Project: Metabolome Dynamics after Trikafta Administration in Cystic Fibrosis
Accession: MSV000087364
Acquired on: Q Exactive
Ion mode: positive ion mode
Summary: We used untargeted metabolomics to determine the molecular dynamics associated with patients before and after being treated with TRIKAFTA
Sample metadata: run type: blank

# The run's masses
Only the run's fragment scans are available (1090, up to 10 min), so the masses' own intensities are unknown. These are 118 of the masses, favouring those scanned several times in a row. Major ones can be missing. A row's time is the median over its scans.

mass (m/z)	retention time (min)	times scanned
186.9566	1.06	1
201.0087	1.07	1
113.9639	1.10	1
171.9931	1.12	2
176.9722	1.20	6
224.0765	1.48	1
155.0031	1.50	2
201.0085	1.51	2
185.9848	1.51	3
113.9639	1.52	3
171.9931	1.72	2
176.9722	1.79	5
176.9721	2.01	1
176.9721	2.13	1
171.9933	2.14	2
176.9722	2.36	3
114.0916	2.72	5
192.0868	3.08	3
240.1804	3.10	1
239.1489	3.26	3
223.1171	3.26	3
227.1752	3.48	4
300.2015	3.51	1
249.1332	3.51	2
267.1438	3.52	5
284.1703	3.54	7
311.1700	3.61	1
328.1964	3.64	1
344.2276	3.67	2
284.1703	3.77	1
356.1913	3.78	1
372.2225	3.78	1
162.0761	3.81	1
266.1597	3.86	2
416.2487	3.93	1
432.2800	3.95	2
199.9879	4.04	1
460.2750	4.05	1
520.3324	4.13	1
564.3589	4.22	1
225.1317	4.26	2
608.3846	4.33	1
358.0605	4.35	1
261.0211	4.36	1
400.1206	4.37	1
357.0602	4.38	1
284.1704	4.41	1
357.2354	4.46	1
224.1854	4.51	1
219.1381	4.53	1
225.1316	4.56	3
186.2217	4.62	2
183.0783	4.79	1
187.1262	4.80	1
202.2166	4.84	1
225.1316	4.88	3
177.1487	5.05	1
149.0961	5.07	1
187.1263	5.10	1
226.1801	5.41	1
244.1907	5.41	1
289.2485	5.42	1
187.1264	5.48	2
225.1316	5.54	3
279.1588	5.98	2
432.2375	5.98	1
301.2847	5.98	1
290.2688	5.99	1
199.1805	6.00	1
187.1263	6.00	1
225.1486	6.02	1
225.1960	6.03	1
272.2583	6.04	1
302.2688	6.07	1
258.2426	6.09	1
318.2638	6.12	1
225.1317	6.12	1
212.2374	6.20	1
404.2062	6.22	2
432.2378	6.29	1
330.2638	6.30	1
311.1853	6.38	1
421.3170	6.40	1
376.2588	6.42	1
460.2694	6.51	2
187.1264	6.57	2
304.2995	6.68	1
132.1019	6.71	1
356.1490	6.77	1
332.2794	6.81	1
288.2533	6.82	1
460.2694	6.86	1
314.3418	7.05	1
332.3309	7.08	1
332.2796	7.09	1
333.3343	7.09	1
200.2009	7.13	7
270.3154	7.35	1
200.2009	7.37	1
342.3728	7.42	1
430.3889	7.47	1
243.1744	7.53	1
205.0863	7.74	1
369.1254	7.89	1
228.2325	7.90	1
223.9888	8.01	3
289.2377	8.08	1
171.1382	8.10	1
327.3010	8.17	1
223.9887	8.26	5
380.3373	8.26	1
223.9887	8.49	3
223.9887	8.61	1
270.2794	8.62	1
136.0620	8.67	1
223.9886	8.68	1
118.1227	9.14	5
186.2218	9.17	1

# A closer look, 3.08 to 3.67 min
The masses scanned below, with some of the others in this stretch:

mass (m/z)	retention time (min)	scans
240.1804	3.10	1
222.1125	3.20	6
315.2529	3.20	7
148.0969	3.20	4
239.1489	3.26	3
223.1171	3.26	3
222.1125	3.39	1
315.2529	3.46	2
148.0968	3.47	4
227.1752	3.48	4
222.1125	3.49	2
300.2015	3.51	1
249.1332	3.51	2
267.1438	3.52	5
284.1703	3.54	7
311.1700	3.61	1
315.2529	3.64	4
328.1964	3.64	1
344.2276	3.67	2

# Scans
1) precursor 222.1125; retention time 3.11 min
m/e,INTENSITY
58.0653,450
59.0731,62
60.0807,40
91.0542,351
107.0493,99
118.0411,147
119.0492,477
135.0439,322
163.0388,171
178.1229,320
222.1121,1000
The ion is C12H16NO3+.
Assigned peaks: 222.1121: C12H16NO3+ (precursor); 178.1229: C11H16NO+ (CO2 lost); 163.0388: C9H7O3+ (C3H9N lost); 135.0439: C8H7O2+ (C4H9NO lost); 119.0492: C8H7O+; 118.0411: C8H6O+•; 107.0493: C7H7O+; 91.0542: C7H7+; 60.0807: C3H10N+; 58.0653: C3H8N+

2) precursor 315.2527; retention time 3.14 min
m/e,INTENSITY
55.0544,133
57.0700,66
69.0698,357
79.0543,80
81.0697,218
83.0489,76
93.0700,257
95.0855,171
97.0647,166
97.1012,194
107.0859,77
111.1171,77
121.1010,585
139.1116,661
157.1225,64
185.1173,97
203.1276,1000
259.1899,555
Level 2: Dibutyl sebacate | C18H34O4 | [M+H]+ | CCCCOC(=O)CCCCCCCCC(=O)OCCCC A positional isomer or stereoisomer could give the same spectrum.
Assigned peaks: 259.1899: C14H27O4+ (piece *OC(=O)CCCCCCCCC(=O)OCCCC); 203.1276: C10H19O4+; 185.1173: C10H17O3+; 157.1225: C9H17O2+ (piece *CCCCC(=O)OCCCC); 139.1116: C9H15O+; 121.1010: C9H13+; 111.1171: C8H15+; 107.0859: C8H11+; 97.1012: C7H13+; 97.0647: C6H9O+; 95.0855: C7H11+; 93.0700: C7H9+; 83.0489: C5H7O+; 81.0697: C6H9+; 79.0543: C6H7+; 69.0698: C5H9+; 57.0700: C4H9+ (piece *CCCC); 55.0544: C4H7+

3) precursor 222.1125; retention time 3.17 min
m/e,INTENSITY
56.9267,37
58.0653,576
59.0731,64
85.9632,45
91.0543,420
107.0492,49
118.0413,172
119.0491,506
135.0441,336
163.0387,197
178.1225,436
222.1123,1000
The ion is C12H16NO3+.
Assigned peaks: 222.1123: C12H16NO3+ (precursor); 178.1225: C11H16NO+ (CO2 lost); 163.0387: C9H7O3+ (C3H9N lost); 135.0441: C8H7O2+ (C4H9NO lost); 119.0491: C8H7O+; 118.0413: C8H6O+•; 107.0492: C7H7O+; 91.0543: C7H7+; 58.0653: C3H8N+

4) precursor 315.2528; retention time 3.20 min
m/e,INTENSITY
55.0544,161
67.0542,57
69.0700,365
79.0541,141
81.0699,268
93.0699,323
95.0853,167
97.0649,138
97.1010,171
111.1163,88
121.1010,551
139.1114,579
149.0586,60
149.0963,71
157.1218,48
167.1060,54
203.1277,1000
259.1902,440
[M+H]+ of Dibutyl sebacate (C18H34O4); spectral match. CCCCOC(=O)CCCCCCCCC(=O)OCCCC Regioisomers cannot be ruled out by MS2.
Assigned peaks: 259.1902: C14H27O4+ (piece *OC(=O)CCCCCCCCC(=O)OCCCC); 203.1277: C10H19O4+; 167.1060: C10H15O2+; 157.1218: C9H17O2+ (piece *CCCCC(=O)OCCCC); 149.0963: C10H13O+; 139.1114: C9H15O+; 121.1010: C9H13+; 111.1163: C8H15+; 97.1010: C7H13+; 97.0649: C6H9O+; 95.0853: C7H11+; 93.0699: C7H9+; 81.0699: C6H9+; 79.0541: C6H7+; 69.0700: C5H9+; 67.0542: C5H7+; 55.0544: C4H7+

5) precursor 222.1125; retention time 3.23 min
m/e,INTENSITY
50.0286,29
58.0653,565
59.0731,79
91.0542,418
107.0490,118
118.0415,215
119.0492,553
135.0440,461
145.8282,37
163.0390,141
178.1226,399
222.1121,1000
The ion is C12H16NO3+.
Assigned peaks: 222.1121: C12H16NO3+ (precursor); 178.1226: C11H16NO+ (CO2 lost); 163.0390: C9H7O3+ (C3H9N lost); 135.0440: C8H7O2+ (C4H9NO lost); 119.0492: C8H7O+; 118.0415: C8H6O+•; 107.0490: C7H7O+; 91.0542: C7H7+; 58.0653: C3H8N+

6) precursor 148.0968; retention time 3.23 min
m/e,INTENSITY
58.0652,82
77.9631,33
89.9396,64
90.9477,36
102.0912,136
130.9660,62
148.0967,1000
The ion is C6H14NO3+.
Assigned peaks: 148.0967: C6H14NO3+ (precursor); 102.0912: C5H12NO+ (CH2O2 lost); 58.0652: C3H8N+ (C3H6O3 lost)

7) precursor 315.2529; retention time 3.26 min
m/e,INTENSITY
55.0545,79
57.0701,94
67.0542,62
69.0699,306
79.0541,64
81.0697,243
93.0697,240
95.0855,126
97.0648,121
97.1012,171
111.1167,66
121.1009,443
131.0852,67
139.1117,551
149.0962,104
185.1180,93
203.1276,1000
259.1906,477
[M+H]+ of Dibutyl sebacate (C18H34O4); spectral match. CCCCOC(=O)CCCCCCCCC(=O)OCCCC.
Assigned peaks: 259.1906: C14H27O4+ (piece *OC(=O)CCCCCCCCC(=O)OCCCC); 203.1276: C10H19O4+; 185.1180: C10H17O3+; 149.0962: C10H13O+; 139.1117: C9H15O+; 131.0852: C10H11+; 121.1009: C9H13+; 111.1167: C8H15+; 97.1012: C7H13+; 97.0648: C6H9O+; 95.0855: C7H11+; 93.0697: C7H9+; 81.0697: C6H9+; 79.0541: C6H7+; 69.0699: C5H9+; 67.0542: C5H7+; 57.0701: C4H9+ (piece *CCCC); 55.0545: C4H7+

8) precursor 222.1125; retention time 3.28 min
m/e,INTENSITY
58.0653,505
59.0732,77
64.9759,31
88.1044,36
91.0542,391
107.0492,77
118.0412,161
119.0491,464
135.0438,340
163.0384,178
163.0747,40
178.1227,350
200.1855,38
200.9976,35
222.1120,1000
The ion is C12H16NO3+.
Assigned peaks: 222.1120: C12H16NO3+ (precursor); 178.1227: C11H16NO+ (CO2 lost); 163.0747: C10H11O2+ (C2H5NO lost); 163.0384: C9H7O3+ (C3H9N lost); 135.0438: C8H7O2+ (C4H9NO lost); 119.0491: C8H7O+; 118.0412: C8H6O+•; 107.0492: C7H7O+; 91.0542: C7H7+; 58.0653: C3H8N+

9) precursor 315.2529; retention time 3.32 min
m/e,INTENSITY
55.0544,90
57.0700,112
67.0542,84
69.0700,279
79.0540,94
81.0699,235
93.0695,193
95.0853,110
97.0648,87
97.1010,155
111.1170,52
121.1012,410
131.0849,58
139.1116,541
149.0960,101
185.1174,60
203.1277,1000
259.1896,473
Neutral formula C18H34O4 ([M+H]+); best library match Dibutyl sebacate, SMILES CCCCOC(=O)CCCCCCCCC(=O)OCCCC.
Assigned peaks: 259.1896: C14H27O4+ (piece *OC(=O)CCCCCCCCC(=O)OCCCC); 203.1277: C10H19O4+; 185.1174: C10H17O3+; 149.0960: C10H13O+; 139.1116: C9H15O+; 131.0849: C10H11+; 121.1012: C9H13+; 111.1170: C8H15+; 97.1010: C7H13+; 97.0648: C6H9O+; 95.0853: C7H11+; 93.0695: C7H9+; 81.0699: C6H9+; 79.0540: C6H7+; 69.0700: C5H9+; 67.0542: C5H7+; 57.0700: C4H9+ (piece *CCCC); 55.0544: C4H7+

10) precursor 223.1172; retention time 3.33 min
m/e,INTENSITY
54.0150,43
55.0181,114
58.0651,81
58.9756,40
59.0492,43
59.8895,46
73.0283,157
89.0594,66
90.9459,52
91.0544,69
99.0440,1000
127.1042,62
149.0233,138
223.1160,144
Ion C9H19O6+, likely [M+H]+ of C9H18O6; structure open.
Assigned peaks: 223.1160: C9H19O6+ (precursor); 99.0440: C5H7O2+; 91.0544: C7H7+; 89.0594: C4H9O2+; 73.0283: C3H5O2+; 59.0492: C3H7O+; 55.0181: C3H3O+
Candidates for C9H18O6 [M+H]+, with the chance of each: O=C(CCOCCOCCO)OCCO (in silico) 7%; O=C(CCO)OCCOCCOCCO (in silico) 7%; 2-[1,1-bis(2-hydroxyethoxy)prop-1-en-2-yloxy]ethanol, CC(OCCO)=C(OCCO)OCCO 5%; something else 81%

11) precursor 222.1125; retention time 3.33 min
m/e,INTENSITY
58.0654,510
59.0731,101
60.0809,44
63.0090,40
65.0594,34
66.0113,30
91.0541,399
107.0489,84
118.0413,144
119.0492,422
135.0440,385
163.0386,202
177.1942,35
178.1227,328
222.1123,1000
The ion is C12H16NO3+.
Assigned peaks: 222.1123: C12H16NO3+ (precursor); 178.1227: C11H16NO+ (CO2 lost); 163.0386: C9H7O3+ (C3H9N lost); 135.0440: C8H7O2+ (C4H9NO lost); 119.0492: C8H7O+; 118.0413: C8H6O+•; 107.0489: C7H7O+; 91.0541: C7H7+; 60.0809: C3H10N+; 58.0654: C3H8N+

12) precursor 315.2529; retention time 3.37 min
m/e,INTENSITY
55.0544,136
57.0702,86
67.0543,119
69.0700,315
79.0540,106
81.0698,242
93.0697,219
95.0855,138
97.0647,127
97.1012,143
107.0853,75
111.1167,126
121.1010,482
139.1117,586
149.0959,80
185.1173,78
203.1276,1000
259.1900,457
Dibutyl sebacate, C18H34O4, [M+H]+, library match (level 2). SMILES CCCCOC(=O)CCCCCCCCC(=O)OCCCC Isomers are not excluded.
Assigned peaks: 259.1900: C14H27O4+ (piece *OC(=O)CCCCCCCCC(=O)OCCCC); 203.1276: C10H19O4+; 185.1173: C10H17O3+; 149.0959: C10H13O+; 139.1117: C9H15O+; 121.1010: C9H13+; 111.1167: C8H15+; 107.0853: C8H11+; 97.1012: C7H13+; 97.0647: C6H9O+; 95.0855: C7H11+; 93.0697: C7H9+; 81.0698: C6H9+; 79.0540: C6H7+; 69.0700: C5H9+; 67.0543: C5H7+; 57.0702: C4H9+ (piece *CCCC); 55.0544: C4H7+

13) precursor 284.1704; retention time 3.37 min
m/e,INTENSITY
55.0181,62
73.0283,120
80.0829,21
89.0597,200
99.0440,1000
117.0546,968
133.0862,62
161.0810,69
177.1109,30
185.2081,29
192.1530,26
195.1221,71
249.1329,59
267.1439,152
Ion C11H26NO7+, likely [M+NH4]+ of C11H22O7; structure open.
Assigned peaks: 267.1439: C11H23O7+ (NH3 lost); 249.1329: C11H21O6+ (H2O + NH3 lost); 195.1221: C8H19O5+ (C3H7NO2 lost); 133.0862: C6H13O3+; 117.0546: C5H9O3+; 99.0440: C5H7O2+; 89.0597: C4H9O2+; 73.0283: C3H5O2+; 55.0181: C3H3O+
Candidates for C11H22O7 [M+NH4]+, with the chance of each: O=C(O)CCOCCOCCOCCOCCO (in silico) 10%; O=C(CCOCCOCCOCCO)OCCO (in silico) 5%; something else 85%

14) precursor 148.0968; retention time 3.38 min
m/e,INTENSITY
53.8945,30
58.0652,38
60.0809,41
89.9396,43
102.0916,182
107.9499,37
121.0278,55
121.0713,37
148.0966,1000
The ion is C6H14NO3+.
Assigned peaks: 148.0966: C6H14NO3+ (precursor); 102.0916: C5H12NO+ (CH2O2 lost); 60.0809: C3H10N+ (C3H4O3 lost); 58.0652: C3H8N+ (C3H6O3 lost)

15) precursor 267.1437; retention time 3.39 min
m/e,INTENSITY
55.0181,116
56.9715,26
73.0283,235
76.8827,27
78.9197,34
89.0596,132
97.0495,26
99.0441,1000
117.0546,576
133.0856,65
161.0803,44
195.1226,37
Elutes with scan 13, and together they fit one molecule, C11H22O7, as [M+NH4]+ there and [M+H]+ here. The ion is then C11H23O7+.
Assigned peaks: 161.0803: C7H13O4+; 133.0856: C6H13O3+; 117.0546: C5H9O3+; 99.0441: C5H7O2+; 89.0596: C4H9O2+; 73.0283: C3H5O2+; 55.0181: C3H3O+

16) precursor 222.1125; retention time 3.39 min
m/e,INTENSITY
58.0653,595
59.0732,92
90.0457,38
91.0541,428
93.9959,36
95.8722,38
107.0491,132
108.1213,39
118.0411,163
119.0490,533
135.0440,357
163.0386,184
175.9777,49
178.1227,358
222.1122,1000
The ion is C12H16NO3+.
Assigned peaks: 222.1122: C12H16NO3+ (precursor); 178.1227: C11H16NO+ (CO2 lost); 163.0386: C9H7O3+ (C3H9N lost); 135.0440: C8H7O2+ (C4H9NO lost); 119.0490: C8H7O+; 118.0411: C8H6O+•; 107.0491: C7H7O+; 91.0541: C7H7+; 58.0653: C3H8N+

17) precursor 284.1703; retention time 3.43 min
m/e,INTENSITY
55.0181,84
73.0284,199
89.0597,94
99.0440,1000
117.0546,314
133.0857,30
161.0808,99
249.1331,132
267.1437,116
The ion is C11H26NO7+.
Assigned peaks: 267.1437: C11H23O7+ (NH3 lost); 249.1331: C11H21O6+ (H2O + NH3 lost); 117.0546: C5H9O3+; 99.0440: C5H7O2+; 89.0597: C4H9O2+; 73.0284: C3H5O2+; 55.0181: C3H3O+

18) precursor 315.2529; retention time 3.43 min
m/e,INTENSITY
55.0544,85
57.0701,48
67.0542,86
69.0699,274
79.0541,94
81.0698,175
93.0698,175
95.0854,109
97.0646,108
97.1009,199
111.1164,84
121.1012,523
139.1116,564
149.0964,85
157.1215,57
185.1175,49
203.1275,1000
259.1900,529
Dibutyl sebacate, C18H34O4, [M+H]+, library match (level 2). SMILES CCCCOC(=O)CCCCCCCCC(=O)OCCCC A positional isomer or stereoisomer could give the same spectrum.
Assigned peaks: 259.1900: C14H27O4+ (piece *OC(=O)CCCCCCCCC(=O)OCCCC); 203.1275: C10H19O4+; 185.1175: C10H17O3+; 157.1215: C9H17O2+ (piece *CCCCC(=O)OCCCC); 149.0964: C10H13O+; 139.1116: C9H15O+; 121.1012: C9H13+; 111.1164: C8H15+; 97.1009: C7H13+; 97.0646: C6H9O+; 95.0854: C7H11+; 93.0698: C7H9+; 81.0698: C6H9+; 79.0541: C6H7+; 69.0699: C5H9+; 67.0542: C5H7+; 57.0701: C4H9+ (piece *CCCC); 55.0544: C4H7+

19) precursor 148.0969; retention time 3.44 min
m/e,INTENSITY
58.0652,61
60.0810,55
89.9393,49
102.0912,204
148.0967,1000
The ion is C6H14NO3+.
Assigned peaks: 148.0967: C6H14NO3+ (precursor); 102.0912: C5H12NO+ (CH2O2 lost); 60.0810: C3H10N+ (C3H4O3 lost); 58.0652: C3H8N+ (C3H6O3 lost)

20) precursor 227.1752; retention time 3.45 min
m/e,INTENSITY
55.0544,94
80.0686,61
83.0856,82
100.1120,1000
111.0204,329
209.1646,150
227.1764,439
Ion C12H23N2O2+, likely [M+H]+ of C12H22N2O2; structure open.
Assigned peaks: 227.1764: C12H23N2O2+ (precursor); 209.1646: C12H21N2O+ (H2O lost); 100.1120: C6H14N+; 83.0856: C6H11+; 55.0544: C4H7+
Candidates for C12H22N2O2 [M+H]+, with the chance of each: 1,8-diazacyclotetradecane-2,7-dione, O=C1CCCCC(=O)NCCCCCCN1 43%; something else 57%

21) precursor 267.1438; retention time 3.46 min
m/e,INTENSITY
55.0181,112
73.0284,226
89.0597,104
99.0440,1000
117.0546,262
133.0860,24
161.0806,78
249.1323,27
Comes out with scan 13, and the two masses fit one molecule, C11H22O7, as [M+NH4]+ there and [M+H]+ here. The ion is then C11H23O7+.
Assigned peaks: 161.0806: C7H13O4+; 117.0546: C5H9O3+; 99.0440: C5H7O2+; 89.0597: C4H9O2+; 73.0284: C3H5O2+; 55.0181: C3H3O+
Candidates for C11H22O7 [M+H]+, with the chance of each: O=C(O)CCOCCOCCOCCOCCO (in silico) 4%; O=C(CCO)OCCOCCOCCOCCO (in silico) 3%; O=C(CCOCCO)OCCOCCOCCO (in silico) 3%; something else 90%

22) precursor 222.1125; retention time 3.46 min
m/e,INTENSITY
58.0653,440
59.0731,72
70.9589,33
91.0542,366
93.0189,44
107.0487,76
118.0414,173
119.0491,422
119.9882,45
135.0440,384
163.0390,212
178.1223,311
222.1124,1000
The ion is C12H16NO3+.
Assigned peaks: 222.1124: C12H16NO3+ (precursor); 178.1223: C11H16NO+ (CO2 lost); 163.0390: C9H7O3+ (C3H9N lost); 135.0440: C8H7O2+ (C4H9NO lost); 119.0491: C8H7O+; 118.0414: C8H6O+•; 107.0487: C7H7O+; 91.0542: C7H7+; 58.0653: C3H8N+

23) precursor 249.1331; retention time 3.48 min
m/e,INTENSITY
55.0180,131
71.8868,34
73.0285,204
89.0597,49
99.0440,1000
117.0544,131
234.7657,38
Appears at about the same time as scan 13, and the two masses fit one molecule, C11H22O7, as [M+NH4]+ there and [M+H-H2O]+ here. The ion is then C11H21O6+.
Assigned peaks: 117.0544: C5H9O3+; 99.0440: C5H7O2+; 89.0597: C4H9O2+; 73.0285: C3H5O2+; 55.0180: C3H3O+
Candidates for C11H20O6 [M+H]+, with the chance of each: 2-[2-[2-(2-hydroxyethoxy)ethoxy]ethoxy]ethyl prop-2-enoate, C=CC(=O)OCCOCCOCCOCCO 23%; O=C1CCOCCOCCOCCOCCO1 (in silico) 4%; something else 73%

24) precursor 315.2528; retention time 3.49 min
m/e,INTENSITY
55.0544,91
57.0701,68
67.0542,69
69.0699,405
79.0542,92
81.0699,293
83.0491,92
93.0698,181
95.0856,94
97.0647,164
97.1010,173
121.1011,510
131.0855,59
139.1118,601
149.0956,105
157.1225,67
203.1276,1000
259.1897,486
Level 2: Dibutyl sebacate | C18H34O4 | [M+H]+ | CCCCOC(=O)CCCCCCCCC(=O)OCCCC A positional isomer or stereoisomer could give the same spectrum.
Assigned peaks: 259.1897: C14H27O4+ (piece *OC(=O)CCCCCCCCC(=O)OCCCC); 203.1276: C10H19O4+; 157.1225: C9H17O2+ (piece *CCCCC(=O)OCCCC); 149.0956: C10H13O+; 139.1118: C9H15O+; 131.0855: C10H11+; 121.1011: C9H13+; 97.1010: C7H13+; 97.0647: C6H9O+; 95.0856: C7H11+; 93.0698: C7H9+; 83.0491: C5H7O+; 81.0699: C6H9+; 79.0542: C6H7+; 69.0699: C5H9+; 67.0542: C5H7+; 57.0701: C4H9+ (piece *CCCC); 55.0544: C4H7+

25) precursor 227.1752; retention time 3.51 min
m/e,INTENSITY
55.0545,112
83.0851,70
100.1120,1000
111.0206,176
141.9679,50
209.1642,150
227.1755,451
The ion is C12H23N2O2+.
Assigned peaks: 227.1755: C12H23N2O2+ (precursor); 209.1642: C12H21N2O+ (H2O lost); 100.1120: C6H14N+; 83.0851: C6H11+; 55.0545: C4H7+

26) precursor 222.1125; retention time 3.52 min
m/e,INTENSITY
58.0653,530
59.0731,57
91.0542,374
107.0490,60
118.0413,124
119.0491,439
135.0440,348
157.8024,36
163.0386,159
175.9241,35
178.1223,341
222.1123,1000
The ion is C12H16NO3+.
Assigned peaks: 222.1123: C12H16NO3+ (precursor); 178.1223: C11H16NO+ (CO2 lost); 163.0386: C9H7O3+ (C3H9N lost); 135.0440: C8H7O2+ (C4H9NO lost); 119.0491: C8H7O+; 118.0413: C8H6O+•; 107.0490: C7H7O+; 91.0542: C7H7+; 58.0653: C3H8N+

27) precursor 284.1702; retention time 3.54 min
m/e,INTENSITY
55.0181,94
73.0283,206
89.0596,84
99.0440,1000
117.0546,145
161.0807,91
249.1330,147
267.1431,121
The ion is C11H26NO7+.
Assigned peaks: 267.1431: C11H23O7+ (NH3 lost); 249.1330: C11H21O6+ (H2O + NH3 lost); 117.0546: C5H9O3+; 99.0440: C5H7O2+; 89.0596: C4H9O2+; 73.0283: C3H5O2+; 55.0181: C3H3O+

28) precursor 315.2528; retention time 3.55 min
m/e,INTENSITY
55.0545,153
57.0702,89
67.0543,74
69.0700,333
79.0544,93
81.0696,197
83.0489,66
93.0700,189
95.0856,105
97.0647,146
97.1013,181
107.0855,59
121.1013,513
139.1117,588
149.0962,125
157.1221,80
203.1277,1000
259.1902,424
[M+H]+ of Dibutyl sebacate (C18H34O4); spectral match. CCCCOC(=O)CCCCCCCCC(=O)OCCCC.
Assigned peaks: 259.1902: C14H27O4+ (piece *OC(=O)CCCCCCCCC(=O)OCCCC); 203.1277: C10H19O4+; 157.1221: C9H17O2+ (piece *CCCCC(=O)OCCCC); 149.0962: C10H13O+; 139.1117: C9H15O+; 121.1013: C9H13+; 107.0855: C8H11+; 97.1013: C7H13+; 97.0647: C6H9O+; 95.0856: C7H11+; 93.0700: C7H9+; 83.0489: C5H7O+; 81.0696: C6H9+; 79.0544: C6H7+; 69.0700: C5H9+; 67.0543: C5H7+; 57.0702: C4H9+ (piece *CCCC); 55.0545: C4H7+

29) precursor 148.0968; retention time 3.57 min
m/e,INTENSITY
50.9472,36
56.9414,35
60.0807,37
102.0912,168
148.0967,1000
The ion is C6H14NO3+.
Assigned peaks: 148.0967: C6H14NO3+ (precursor); 102.0912: C5H12NO+ (CH2O2 lost); 60.0807: C3H10N+ (C3H4O3 lost)

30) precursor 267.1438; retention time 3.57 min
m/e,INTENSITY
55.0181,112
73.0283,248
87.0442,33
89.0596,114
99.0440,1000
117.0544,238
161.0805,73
This mass peaks at the same time as that of scan 13, and the two masses fit one molecule, C11H22O7, as [M+NH4]+ there and [M+H]+ here. That would make the ion C11H23O7+.
Assigned peaks: 161.0805: C7H13O4+; 117.0544: C5H9O3+; 99.0440: C5H7O2+; 89.0596: C4H9O2+; 73.0283: C3H5O2+; 55.0181: C3H3O+
Candidates for C11H22O7 [M+H]+, with the chance of each: O=C(O)CCOCCOCCOCCOCCO (in silico) 4%; O=C(CCO)OCCOCCOCCOCCO (in silico) 3%; O=C(CCOCCO)OCCOCCOCCO (in silico) 3%; something else 90%

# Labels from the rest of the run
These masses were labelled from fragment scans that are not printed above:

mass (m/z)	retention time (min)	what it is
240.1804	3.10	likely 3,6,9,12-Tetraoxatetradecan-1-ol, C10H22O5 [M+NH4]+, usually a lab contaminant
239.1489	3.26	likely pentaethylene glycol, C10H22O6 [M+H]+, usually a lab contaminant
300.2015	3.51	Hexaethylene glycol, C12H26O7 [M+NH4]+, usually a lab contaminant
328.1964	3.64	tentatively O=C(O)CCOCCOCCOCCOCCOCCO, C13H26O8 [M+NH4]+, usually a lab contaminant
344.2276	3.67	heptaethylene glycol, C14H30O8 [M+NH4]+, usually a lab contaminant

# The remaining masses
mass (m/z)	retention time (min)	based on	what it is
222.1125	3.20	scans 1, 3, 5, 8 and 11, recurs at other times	C12H16NO3+ (perhaps background, or a peak's tail)
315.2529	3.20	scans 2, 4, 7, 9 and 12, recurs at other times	putatively Dibutyl sebacate, C18H34O4 [M+H]+, usually a lab contaminant (perhaps background, or a peak's tail)
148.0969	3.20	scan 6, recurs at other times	C6H14NO3+ (perhaps background, or a peak's tail)
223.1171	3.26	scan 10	probably C9H18O6 [M+H]+
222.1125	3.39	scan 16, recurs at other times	C12H16NO3+ (perhaps background, or a peak's tail)
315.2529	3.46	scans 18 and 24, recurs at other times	putatively Dibutyl sebacate, C18H34O4 [M+H]+, usually a lab contaminant (perhaps background, or a peak's tail)
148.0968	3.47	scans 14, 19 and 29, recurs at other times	C6H14NO3+ (perhaps background, or a peak's tail)
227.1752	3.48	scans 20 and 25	probably C12H22N2O2 [M+H]+
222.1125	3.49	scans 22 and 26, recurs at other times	C12H16NO3+ (perhaps background, or a peak's tail)
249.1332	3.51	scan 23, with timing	probably [M+H-H2O]+ of the molecule that gives 267.1438 (C11H22O7)
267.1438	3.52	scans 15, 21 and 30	probably C11H22O7 [M+H]+
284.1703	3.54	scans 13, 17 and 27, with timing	probably [M+NH4]+ of the molecule that gives 267.1438 (C11H22O7)
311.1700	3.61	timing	probably [M+H]+ of the molecule that gives 328.1964 (tentatively O=C(O)CCOCCOCCOCCOCCOCCO), usually a lab contaminant
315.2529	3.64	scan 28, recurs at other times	putatively Dibutyl sebacate, C18H34O4 [M+H]+, usually a lab contaminant (perhaps background, or a peak's tail)

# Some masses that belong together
- At 3.52 min, 3 masses probably come from one molecule, C11H22O7: 267.1438 [M+H]+, 284.1703 [M+NH4]+ and 249.1332 [M+H-H2O]+.
- At 3.64 min, 2 masses probably come from one molecule, tentatively O=C(O)CCOCCOCCOCCOCCOCCO (C13H26O8), usually a lab contaminant: 328.1964 [M+NH4]+ and 311.1700 [M+H]+.